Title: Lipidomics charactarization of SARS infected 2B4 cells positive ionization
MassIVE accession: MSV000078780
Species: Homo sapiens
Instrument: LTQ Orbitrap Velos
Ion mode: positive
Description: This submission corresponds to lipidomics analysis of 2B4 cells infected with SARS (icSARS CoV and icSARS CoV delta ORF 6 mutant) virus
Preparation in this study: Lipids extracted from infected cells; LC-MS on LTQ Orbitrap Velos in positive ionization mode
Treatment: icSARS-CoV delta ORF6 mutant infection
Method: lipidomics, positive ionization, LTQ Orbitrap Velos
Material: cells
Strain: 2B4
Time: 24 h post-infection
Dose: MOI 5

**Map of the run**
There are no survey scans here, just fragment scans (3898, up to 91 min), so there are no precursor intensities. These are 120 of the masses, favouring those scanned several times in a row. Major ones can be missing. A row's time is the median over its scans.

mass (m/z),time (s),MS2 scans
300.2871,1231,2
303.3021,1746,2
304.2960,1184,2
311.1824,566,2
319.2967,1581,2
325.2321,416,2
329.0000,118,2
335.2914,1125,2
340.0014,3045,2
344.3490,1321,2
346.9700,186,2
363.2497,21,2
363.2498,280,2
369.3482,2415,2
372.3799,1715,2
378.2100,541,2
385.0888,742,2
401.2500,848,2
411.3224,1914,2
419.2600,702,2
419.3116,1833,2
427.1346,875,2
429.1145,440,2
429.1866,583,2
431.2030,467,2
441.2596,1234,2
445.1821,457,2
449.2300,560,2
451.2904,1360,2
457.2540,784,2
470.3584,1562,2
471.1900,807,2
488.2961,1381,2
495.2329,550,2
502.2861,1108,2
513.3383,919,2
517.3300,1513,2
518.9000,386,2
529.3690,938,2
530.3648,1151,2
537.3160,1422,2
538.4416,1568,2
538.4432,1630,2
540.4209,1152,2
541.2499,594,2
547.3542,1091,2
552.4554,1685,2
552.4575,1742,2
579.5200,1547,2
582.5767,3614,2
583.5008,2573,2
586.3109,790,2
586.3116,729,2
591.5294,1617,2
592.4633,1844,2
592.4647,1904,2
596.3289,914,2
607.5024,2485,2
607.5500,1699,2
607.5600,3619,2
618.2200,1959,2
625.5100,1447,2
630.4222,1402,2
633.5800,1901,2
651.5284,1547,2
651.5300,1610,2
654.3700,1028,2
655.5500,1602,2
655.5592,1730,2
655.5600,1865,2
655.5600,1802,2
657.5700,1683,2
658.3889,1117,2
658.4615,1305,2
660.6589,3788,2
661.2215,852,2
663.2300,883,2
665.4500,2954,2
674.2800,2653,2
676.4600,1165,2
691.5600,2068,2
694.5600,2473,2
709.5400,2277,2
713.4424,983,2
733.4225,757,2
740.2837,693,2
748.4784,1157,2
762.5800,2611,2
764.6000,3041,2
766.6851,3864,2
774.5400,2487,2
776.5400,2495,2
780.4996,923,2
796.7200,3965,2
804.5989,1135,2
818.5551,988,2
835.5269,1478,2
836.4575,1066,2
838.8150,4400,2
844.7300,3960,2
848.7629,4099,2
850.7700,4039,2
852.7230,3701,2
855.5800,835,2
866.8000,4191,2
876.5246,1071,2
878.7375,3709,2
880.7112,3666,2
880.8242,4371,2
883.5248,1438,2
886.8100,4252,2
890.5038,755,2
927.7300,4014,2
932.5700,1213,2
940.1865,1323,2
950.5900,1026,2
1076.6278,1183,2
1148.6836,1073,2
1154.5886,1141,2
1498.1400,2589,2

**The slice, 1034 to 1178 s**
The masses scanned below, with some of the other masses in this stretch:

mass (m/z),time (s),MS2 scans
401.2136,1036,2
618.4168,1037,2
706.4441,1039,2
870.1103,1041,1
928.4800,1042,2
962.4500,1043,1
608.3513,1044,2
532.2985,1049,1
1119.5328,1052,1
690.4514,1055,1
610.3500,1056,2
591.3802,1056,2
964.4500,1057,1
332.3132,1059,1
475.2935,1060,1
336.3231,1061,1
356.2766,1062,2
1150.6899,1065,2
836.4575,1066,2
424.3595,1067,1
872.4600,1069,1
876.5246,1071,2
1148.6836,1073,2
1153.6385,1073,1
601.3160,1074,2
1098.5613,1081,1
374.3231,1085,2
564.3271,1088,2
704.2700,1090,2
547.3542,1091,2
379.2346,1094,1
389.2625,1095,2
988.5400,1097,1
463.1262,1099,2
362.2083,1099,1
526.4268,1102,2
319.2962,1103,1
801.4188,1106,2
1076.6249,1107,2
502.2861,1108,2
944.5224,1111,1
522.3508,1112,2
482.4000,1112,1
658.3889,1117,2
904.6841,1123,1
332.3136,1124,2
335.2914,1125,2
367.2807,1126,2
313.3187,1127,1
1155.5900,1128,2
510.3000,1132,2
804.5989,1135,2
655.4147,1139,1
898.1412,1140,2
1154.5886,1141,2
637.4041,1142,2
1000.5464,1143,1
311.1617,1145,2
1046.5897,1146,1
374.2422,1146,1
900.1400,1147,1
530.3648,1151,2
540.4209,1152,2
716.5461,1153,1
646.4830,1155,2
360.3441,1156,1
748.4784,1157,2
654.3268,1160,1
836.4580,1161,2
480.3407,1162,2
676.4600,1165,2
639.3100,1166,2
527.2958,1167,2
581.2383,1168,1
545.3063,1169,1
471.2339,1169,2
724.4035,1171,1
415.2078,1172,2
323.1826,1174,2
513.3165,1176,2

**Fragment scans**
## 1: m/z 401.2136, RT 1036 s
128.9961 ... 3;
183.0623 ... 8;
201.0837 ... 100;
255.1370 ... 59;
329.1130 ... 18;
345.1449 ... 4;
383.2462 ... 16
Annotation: Ion formula C20H33O8+; adduct and structure open. A better scan would help confirm this. Some main peaks are unassigned, so the spectrum may be mixed.

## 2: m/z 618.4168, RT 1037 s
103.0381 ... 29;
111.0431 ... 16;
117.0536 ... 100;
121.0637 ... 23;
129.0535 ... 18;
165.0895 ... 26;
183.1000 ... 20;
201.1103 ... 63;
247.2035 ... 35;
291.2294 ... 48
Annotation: [M+NH4]+ of C32H56O10; a weak lead is CCCCCCCCCc1ccc(OCCOCCOCCOCCOCCOCCOCCOCC(=O)OC)cc1 or something close to it.
Ranked candidates for C32H56O10 [M+NH4]+: 0.35 CCCCCCCCCc1ccc(OCCOCCOCCOCCOCCOCCOCCOCC(=O)OC)cc1; 0.23 CCCCCCCCCc1ccc(OCCOCCOCCOCCOCCOCCOCCOCCC(=O)O)cc1; 0.42 not listed
Peak assignments: 103.0381 C4H7O3+; 111.0431 C6H7O2+; 117.0536 C5H9O3+; 121.0637 C8H9O+; 129.0535 C6H9O3+; 165.0895 C10H13O2+; 183.1000 C10H15O3+; 201.1103 C10H17O4+; 247.2035 C17H27O+; 291.2294 C19H31O2+

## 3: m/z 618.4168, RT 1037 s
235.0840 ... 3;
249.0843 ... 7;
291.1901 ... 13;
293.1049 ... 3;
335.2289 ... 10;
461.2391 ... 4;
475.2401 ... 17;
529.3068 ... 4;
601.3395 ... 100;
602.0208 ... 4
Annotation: Ion formula probably C32H60NO10+. A better scan would help confirm this. Some main peaks are unassigned, so the spectrum may be mixed.

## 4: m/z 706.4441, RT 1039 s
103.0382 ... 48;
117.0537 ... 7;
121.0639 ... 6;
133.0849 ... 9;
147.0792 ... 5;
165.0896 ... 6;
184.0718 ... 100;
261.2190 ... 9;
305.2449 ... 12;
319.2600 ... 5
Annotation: Fragments with one fitting formula: 133.0849 C6H13O3+, 121.0639 C8H9O+, 117.0537 C5H9O3+, 103.0382 C4H7O3+. No confident formula. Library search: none.

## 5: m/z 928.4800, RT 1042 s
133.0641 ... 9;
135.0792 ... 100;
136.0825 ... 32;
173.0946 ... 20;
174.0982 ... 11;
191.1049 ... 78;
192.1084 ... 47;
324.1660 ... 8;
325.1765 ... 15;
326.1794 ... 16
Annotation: Ion formula probably C57H68NO10+. What was isolated is the M+2 isotope of that ion.

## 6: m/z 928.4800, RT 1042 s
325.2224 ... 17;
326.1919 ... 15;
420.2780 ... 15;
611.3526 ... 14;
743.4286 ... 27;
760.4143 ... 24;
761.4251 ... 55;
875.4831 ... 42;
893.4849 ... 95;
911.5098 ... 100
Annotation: Ion formula probably C57H68NO10+. What was isolated is the M+2 isotope of that ion.

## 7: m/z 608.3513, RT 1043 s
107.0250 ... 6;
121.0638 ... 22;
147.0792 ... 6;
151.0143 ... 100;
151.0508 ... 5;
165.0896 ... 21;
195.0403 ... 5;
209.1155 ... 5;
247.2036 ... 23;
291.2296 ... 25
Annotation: Fragments with one fitting formula: 121.0638 C8H9O+. Candidate ion formulas, none certain: C29H55NO10P+, score 0.46. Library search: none.

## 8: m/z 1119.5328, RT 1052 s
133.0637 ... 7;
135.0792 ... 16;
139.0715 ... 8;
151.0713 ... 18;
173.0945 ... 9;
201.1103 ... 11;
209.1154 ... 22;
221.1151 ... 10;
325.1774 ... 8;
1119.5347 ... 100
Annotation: Fragments with one fitting formula: 135.0792 C9H11O+. No confident formula. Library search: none.

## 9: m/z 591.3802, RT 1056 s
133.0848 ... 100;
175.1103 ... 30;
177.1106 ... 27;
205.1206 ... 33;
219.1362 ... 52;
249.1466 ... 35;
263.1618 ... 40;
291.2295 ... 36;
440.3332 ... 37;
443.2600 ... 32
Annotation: Fragments with one fitting formula: 133.0848 C6H13O3+. Possible markers: 133.0848 (polyethylene glycol unit). Candidate ion formulas, none certain: C29H55N2O10+, score 0.47. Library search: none.

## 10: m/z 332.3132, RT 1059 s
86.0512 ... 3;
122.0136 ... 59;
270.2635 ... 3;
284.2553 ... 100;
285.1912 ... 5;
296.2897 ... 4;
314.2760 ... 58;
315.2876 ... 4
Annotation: Ion formula probably C19H42NO3+. Another ion of the same compound would help confirm this.

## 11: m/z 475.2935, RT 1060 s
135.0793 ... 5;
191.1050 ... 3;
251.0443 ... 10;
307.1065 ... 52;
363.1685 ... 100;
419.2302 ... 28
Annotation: C28H44O4P+; most likely C28H43O4P as [M+H]+. No structure assigned. Likely class: Organic phosphoric acids and derivatives.
Ranked candidates for C28H43O4P [M+H]+: 0.36 bis(2,4-ditert-butylphenyl) hydrogen phosphate, CC(C)(C)c1ccc(OP(=O)(O)Oc2ccc(C(C)(C)C)cc2C(C)(C)C)c(C(C)(C)C)c1; 0.64 not listed
Peak assignments: 135.0793 C9H11O+; 251.0443 C12H12O4P+; 307.1065 C16H20O4P+; 363.1685 C20H28O4P+; 419.2302 C24H36O4P+ (loss of C4H8)

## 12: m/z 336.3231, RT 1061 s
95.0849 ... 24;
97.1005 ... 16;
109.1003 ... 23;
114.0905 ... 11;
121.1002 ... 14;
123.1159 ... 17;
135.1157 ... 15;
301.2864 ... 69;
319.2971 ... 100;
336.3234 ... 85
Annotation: Tentatively the lipid FA 22:2 amide (C22H41NO, [M+H]+).
Peak assignments: 95.0849 C7H11+; 97.1005 C7H13+; 109.1003 C8H13+; 114.0905 C6H12NO+; 121.1002 C9H13+; 123.1159 C9H15+; 135.1157 C10H15+; 301.2864 C22H37+ (loss of H2O + NH3); 319.2971 C22H39O+ (loss of NH3); 336.3234 C22H42NO+ precursor

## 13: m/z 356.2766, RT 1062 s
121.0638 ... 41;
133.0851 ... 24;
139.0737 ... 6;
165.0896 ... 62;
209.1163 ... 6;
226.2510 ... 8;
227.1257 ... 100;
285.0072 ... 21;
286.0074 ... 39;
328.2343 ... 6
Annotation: [M+NH4]+ of C20H34O4; a weak lead is CC(C)(C)CC(C)(C)c1ccc(OCCOCCOCCO)cc1 or something close to it.
Ranked candidates for C20H34O4 [M+NH4]+: 0.37 CC(C)(C)CC(C)(C)c1ccc(OCCOCCOCCO)cc1; 0.06 CCCCCC(C)(C)c1ccc(OCCOCCOCCO)cc1; 0.57 not listed
Peak assignments: 121.0638 C8H9O+; 139.0737 C8H11O2+; 165.0896 C10H13O2+; 226.2510 C15H32N+; 227.1257 C12H19O4+

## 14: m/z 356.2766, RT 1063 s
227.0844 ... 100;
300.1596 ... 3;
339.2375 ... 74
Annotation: Ion formula C20H38NO4+; adduct and structure open. A better scan would help confirm this. Some main peaks are unassigned, so the spectrum may be mixed.

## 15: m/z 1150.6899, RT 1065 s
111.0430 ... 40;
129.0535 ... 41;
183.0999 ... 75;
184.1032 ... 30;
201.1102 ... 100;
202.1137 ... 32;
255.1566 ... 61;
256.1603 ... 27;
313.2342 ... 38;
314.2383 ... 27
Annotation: Fragments with one fitting formula: 129.0535 C6H9O3+, 111.0430 C6H7O2+. No confident formula. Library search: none.

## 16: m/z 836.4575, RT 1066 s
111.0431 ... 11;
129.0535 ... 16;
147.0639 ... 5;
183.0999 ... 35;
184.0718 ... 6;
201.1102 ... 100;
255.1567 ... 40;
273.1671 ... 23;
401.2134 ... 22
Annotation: C40H70NO17+; most likely C40H66O17 as [M+NH4]+. No structure assigned.
Ranked candidates for C40H66O17 [M+NH4]+: 0.20 O=C(O)CCCCC(=O)OCCCCOC(=O)CCCCC(=O)OCCCCOC(=O)CCCCC(=O)OCCCCOC(=O)CCCCC(=O)OCCCCO (in silico); 0.80 not listed
Peak assignments: 111.0431 C6H7O2+; 129.0535 C6H9O3+; 147.0639 C6H11O4+; 183.0999 C10H15O3+; 201.1102 C10H17O4+; 255.1567 C14H23O4+; 273.1671 C14H25O5+; 401.2134 C20H33O8+

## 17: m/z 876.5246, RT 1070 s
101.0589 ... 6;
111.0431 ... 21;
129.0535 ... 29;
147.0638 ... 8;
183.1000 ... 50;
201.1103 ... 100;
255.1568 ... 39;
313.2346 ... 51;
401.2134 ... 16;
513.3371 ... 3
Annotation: Fragments with one fitting formula: 147.0638 C6H11O4+, 129.0535 C6H9O3+, 111.0431 C6H7O2+, 101.0589 C5H9O2+. No confident formula. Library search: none.

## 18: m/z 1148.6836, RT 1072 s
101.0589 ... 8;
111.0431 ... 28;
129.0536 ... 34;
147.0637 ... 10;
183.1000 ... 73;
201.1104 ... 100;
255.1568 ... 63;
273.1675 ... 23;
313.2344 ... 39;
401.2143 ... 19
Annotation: Fragments with one fitting formula: 129.0536 C6H9O3+, 111.0431 C6H7O2+, 101.0589 C5H9O2+. No confident formula. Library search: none.

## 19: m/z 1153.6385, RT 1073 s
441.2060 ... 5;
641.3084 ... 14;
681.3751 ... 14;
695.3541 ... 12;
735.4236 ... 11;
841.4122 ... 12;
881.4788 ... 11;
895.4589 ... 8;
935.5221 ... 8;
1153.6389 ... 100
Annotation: No confident formula. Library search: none.

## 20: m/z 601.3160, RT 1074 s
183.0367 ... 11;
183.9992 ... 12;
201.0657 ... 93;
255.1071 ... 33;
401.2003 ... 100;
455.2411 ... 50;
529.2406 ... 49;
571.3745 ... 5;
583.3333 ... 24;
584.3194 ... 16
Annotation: Ion formula C30H49O12+; adduct and structure open. A better scan would help confirm this.

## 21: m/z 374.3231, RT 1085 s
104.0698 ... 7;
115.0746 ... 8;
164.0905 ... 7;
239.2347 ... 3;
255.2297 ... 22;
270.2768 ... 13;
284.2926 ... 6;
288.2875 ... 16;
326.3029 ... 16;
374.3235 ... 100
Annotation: Ion formula probably C21H44NO4+.
Peak assignments: 104.0698 C4H10NO2+; 115.0746 C6H11O2+; 164.0905 C6H14NO4+; 239.2347 C16H31O+; 255.2297 C16H31O2+; 270.2768 C17H36NO+; 284.2926 C18H38NO+ (loss of C3H6O3); 288.2875 C17H38NO2+ (loss of C4H6O2); 326.3029 C20H40NO2+ (loss of CH4O2); 374.3235 C21H44NO4+ precursor

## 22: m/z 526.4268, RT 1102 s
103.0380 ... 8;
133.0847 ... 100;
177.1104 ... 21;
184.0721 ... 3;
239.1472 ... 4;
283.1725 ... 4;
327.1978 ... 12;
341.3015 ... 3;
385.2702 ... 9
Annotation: C27H60NO8+; most likely C27H56O8 as [M+NH4]+. No structure assigned. Likely class: Organooxygen compounds.
Ranked candidates for C27H56O8 [M+NH4]+: 0.17 CCCCCCCCCCCCCOCCOCCOCCOCCOCCOCCOCCO; 0.09 CCCCCCCCCCCC(C)OCCOCCOCCOCCOCCOCCOCCO (in silico); 0.74 not listed
Peak assignments: 103.0380 C4H7O3+; 239.1472 C10H23O6+; 327.1978 C14H31O8+

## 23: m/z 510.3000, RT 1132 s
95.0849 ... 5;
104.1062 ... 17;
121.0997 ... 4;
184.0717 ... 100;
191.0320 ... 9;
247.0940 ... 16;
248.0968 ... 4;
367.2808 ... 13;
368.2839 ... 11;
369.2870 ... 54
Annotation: Fragments with one fitting formula: 104.1062 C5H14NO+, 95.0849 C7H11+. Possible markers: 104.1062 (choline). No confident formula. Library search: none.

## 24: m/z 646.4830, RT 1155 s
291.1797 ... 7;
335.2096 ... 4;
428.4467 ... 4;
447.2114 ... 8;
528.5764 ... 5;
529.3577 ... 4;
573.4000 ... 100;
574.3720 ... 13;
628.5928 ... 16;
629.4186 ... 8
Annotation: Ion formula C35H68NO9+; adduct and structure open. A better scan would help confirm this.

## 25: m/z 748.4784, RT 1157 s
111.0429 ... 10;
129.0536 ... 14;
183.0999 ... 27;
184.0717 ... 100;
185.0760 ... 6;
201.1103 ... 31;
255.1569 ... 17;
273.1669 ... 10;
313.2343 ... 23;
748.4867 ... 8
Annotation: Fragments with one fitting formula: 129.0536 C6H9O3+, 111.0429 C6H7O2+. No confident formula. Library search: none.

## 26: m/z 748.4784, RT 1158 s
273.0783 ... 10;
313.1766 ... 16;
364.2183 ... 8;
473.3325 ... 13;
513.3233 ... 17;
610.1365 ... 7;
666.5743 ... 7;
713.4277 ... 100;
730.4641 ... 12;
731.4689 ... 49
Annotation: Ion formula probably C38H70NO13+. A better scan would help confirm this.

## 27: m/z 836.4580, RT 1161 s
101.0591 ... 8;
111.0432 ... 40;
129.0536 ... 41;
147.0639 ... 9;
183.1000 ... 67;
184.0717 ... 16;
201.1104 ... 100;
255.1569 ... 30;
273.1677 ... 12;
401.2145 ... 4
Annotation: C40H70NO17+; most likely C40H66O17 as [M+NH4]+. No structure assigned.
Ranked candidates for C40H66O17 [M+NH4]+: 0.20 O=C(O)CCCCC(=O)OCCCCOC(=O)CCCCC(=O)OCCCCOC(=O)CCCCC(=O)OCCCCOC(=O)CCCCC(=O)OCCCCO (in silico); 0.80 not listed
Peak assignments: 101.0591 C5H9O2+; 111.0432 C6H7O2+; 129.0536 C6H9O3+; 147.0639 C6H11O4+; 183.1000 C10H15O3+; 201.1104 C10H17O4+; 255.1569 C14H23O4+; 273.1677 C14H25O5+; 401.2145 C20H33O8+

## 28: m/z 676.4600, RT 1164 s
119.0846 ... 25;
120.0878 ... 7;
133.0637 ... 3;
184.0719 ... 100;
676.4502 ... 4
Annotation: Fragments with one fitting formula: 119.0846 C9H11+. Candidate ion formulas, none certain: C39H63N3NaO5+, score 0.08. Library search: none.

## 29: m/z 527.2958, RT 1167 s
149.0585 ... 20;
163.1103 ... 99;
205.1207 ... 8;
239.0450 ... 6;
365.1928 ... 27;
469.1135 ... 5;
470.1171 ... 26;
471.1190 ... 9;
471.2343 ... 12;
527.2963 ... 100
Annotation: C31H43O7+; most likely C31H42O7 as [M+H]+. No structure assigned.
Ranked candidates: 0.17 CC(C)(C)c1cc(CCC(=O)OCC2(COC(=O)CCc3ccc(O)c(C(C)(C)C)c3)COC2)ccc1O as [M+H]+ (in silico); 0.10 CC(C)(C)c1cc(CCC(=O)OCC(CO)(CO)COC(=O)CCc2ccc(O)c(C(C)(C)C)c2)ccc1O as [M+H-H2O]+; 0.73 not listed
Peak assignments: 149.0585 C9H9O2+; 163.1103 C11H15O+; 205.1207 C13H17O2+; 365.1928 C20H29O6+; 471.2343 C27H35O7+ (loss of C4H8); 527.2963 C31H43O7+ precursor

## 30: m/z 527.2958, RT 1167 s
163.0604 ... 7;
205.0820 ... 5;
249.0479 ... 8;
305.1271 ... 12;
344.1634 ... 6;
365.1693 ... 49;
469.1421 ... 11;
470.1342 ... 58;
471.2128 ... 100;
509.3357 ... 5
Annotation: Ion formula probably C31H43O7+. A better scan would help confirm this. Some main peaks are unassigned, so the spectrum may be mixed.

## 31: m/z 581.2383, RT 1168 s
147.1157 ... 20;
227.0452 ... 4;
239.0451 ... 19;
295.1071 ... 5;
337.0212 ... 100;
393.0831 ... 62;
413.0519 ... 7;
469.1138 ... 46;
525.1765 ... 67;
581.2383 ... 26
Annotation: Losses from the precursor: C4H8 to 525.1765. Fragments with one fitting formula: 147.1157 C11H15+. No confident formula. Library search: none.

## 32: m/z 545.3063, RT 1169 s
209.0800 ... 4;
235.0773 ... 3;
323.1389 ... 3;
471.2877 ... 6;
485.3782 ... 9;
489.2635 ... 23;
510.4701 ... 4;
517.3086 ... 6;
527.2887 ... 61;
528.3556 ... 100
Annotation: Ion formula probably C31H45O8+. Another ion of the same compound would help confirm this. Some main peaks are unassigned, so the spectrum may be mixed.

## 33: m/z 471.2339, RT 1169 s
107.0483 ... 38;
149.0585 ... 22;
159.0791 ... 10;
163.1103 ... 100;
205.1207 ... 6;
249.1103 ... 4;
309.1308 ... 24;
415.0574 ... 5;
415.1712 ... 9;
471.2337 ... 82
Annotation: C27H35O7+; most likely C27H34O7 as [M+H]+. No structure assigned.
Ranked candidates for C27H34O7 [M+H]+: 0.17 CC(C)(C)c1cc(CCC(=O)OCC2(COC(=O)CCc3ccc(O)cc3)COC2)ccc1O (in silico); 0.83 not listed
Peak assignments: 107.0483 C7H7O+; 149.0585 C9H9O2+; 159.0791 C11H11O+; 163.1103 C11H15O+; 205.1207 C13H17O2+; 309.1308 C16H21O6+; 415.1712 C23H27O7+ (loss of C4H8); 471.2337 C27H35O7+ precursor

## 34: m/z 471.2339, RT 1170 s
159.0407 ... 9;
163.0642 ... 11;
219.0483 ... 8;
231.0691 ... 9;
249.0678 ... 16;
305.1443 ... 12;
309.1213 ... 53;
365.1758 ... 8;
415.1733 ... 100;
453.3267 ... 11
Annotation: Ion formula C27H35O7+; adduct and structure open. A better scan would help confirm this.

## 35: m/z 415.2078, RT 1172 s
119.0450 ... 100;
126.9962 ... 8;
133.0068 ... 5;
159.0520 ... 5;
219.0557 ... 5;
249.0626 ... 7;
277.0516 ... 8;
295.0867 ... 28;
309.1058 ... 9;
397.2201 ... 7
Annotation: Ion formula C24H31O6+; adduct and structure open. A better scan would help confirm this. Some main peaks are unassigned, so the spectrum may be mixed.

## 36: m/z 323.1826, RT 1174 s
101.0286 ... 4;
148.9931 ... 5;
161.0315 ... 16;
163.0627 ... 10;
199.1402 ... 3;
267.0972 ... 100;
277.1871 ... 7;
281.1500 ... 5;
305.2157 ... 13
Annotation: Ion formula probably C18H27O5+. A better scan would help confirm this. Some main peaks are unassigned, so the spectrum may be mixed.

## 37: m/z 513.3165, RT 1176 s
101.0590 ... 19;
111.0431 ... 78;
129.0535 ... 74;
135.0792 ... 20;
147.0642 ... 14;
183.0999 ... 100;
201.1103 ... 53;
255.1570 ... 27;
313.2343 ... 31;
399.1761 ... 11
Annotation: Candidate ion formulas, none certain: C31H45O6+, score 0.88. Under C31H45O6+: peaks explained: 399.1761 C23H27O6+, 313.2343 C18H33O4+, 255.1570 C14H23O4+, 201.1103 C10H17O4+, 183.0999 C10H15O3+, 147.0642 C6H11O4+, 135.0792 C9H11O+, 129.0535 C6H9O3+, 111.0431 C6H7O2+, 101.0590 C5H9O2+. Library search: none.

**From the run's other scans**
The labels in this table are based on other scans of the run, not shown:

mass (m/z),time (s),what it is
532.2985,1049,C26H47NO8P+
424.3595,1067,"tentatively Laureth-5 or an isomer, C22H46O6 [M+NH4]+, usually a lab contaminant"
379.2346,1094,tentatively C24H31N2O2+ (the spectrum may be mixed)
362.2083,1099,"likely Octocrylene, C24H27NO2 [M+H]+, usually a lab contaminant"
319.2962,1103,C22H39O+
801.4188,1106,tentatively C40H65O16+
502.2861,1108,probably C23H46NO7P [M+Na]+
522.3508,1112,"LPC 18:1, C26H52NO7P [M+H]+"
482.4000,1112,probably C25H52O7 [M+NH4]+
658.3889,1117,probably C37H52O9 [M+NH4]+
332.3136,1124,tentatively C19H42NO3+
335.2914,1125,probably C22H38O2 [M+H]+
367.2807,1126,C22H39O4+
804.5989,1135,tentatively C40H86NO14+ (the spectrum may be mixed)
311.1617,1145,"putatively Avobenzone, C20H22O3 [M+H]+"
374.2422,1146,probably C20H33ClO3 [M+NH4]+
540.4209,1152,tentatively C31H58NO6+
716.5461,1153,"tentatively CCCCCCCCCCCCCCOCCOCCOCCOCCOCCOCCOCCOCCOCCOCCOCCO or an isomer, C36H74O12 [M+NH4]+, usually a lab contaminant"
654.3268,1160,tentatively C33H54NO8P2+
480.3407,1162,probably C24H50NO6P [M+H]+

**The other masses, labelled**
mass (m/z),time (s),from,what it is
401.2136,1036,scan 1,probably C20H33O8+ (the spectrum may be mixed)
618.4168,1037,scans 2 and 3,"tentatively CCCCCCCCCc1ccc(OCCOCCOCCOCCOCCOCCOCCOCC(=O)OC)cc1 or an isomer, C32H56O10 [M+NH4]+, usually a lab contaminant"
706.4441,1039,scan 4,not assigned
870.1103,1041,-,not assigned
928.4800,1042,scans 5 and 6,perhaps an isotope peak of C57H68NO10+
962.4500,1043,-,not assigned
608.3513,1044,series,"likely an ethoxylated polymer, one of a series with steps of C2H4O"
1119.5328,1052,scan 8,not assigned
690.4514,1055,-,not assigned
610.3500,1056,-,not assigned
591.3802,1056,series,"likely an ethoxylated polymer, one of a series with steps of C2H4O"
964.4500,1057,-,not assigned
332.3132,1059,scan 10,tentatively C19H42NO3+
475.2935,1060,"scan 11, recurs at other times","probably C28H43O4P [M+H]+ (perhaps background, or a peak's tail)"
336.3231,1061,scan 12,"tentatively FA 22:2 amide, C22H41NO [M+H]+, usually a lab contaminant"
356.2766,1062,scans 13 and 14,"tentatively CC(C)(C)CC(C)(C)c1ccc(OCCOCCOCCO)cc1 or an isomer, C20H34O4 [M+NH4]+, usually a lab contaminant"
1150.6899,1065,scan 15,not assigned
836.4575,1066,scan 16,probably C40H66O17 [M+NH4]+
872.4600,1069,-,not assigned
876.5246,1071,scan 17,not assigned
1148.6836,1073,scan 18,not assigned
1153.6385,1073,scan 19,not assigned
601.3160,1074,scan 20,probably C30H49O12+
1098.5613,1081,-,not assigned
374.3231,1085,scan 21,tentatively C21H44NO4+
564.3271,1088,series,"likely an ethoxylated polymer, one of a series with steps of C2H4O"
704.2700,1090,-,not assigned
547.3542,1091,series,"likely an ethoxylated polymer, one of a series with steps of C2H4O"
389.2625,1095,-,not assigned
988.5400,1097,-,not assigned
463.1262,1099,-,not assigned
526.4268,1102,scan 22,probably C27H56O8 [M+NH4]+
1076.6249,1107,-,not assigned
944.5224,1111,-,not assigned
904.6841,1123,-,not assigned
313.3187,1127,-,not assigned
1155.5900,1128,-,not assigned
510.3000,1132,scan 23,not assigned
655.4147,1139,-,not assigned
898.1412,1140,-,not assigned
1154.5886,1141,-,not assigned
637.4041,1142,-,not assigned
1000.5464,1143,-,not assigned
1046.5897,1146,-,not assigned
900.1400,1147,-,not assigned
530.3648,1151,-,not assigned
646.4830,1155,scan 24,probably C35H68NO9+
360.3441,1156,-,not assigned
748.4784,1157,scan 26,tentatively C38H70NO13+
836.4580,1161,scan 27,probably C40H66O17 [M+NH4]+
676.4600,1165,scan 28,not assigned
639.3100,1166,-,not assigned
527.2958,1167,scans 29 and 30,probably C31H42O7 [M+H]+
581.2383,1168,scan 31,not assigned
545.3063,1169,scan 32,tentatively C31H45O8+ (the spectrum may be mixed)
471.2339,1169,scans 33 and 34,probably C27H34O7 [M+H]+
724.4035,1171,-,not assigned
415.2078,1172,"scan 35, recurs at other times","probably C24H31O6+ (the spectrum may be mixed) (perhaps background, or a peak's tail)"
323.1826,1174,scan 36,tentatively C18H27O5+ (the spectrum may be mixed)
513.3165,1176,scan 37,not assigned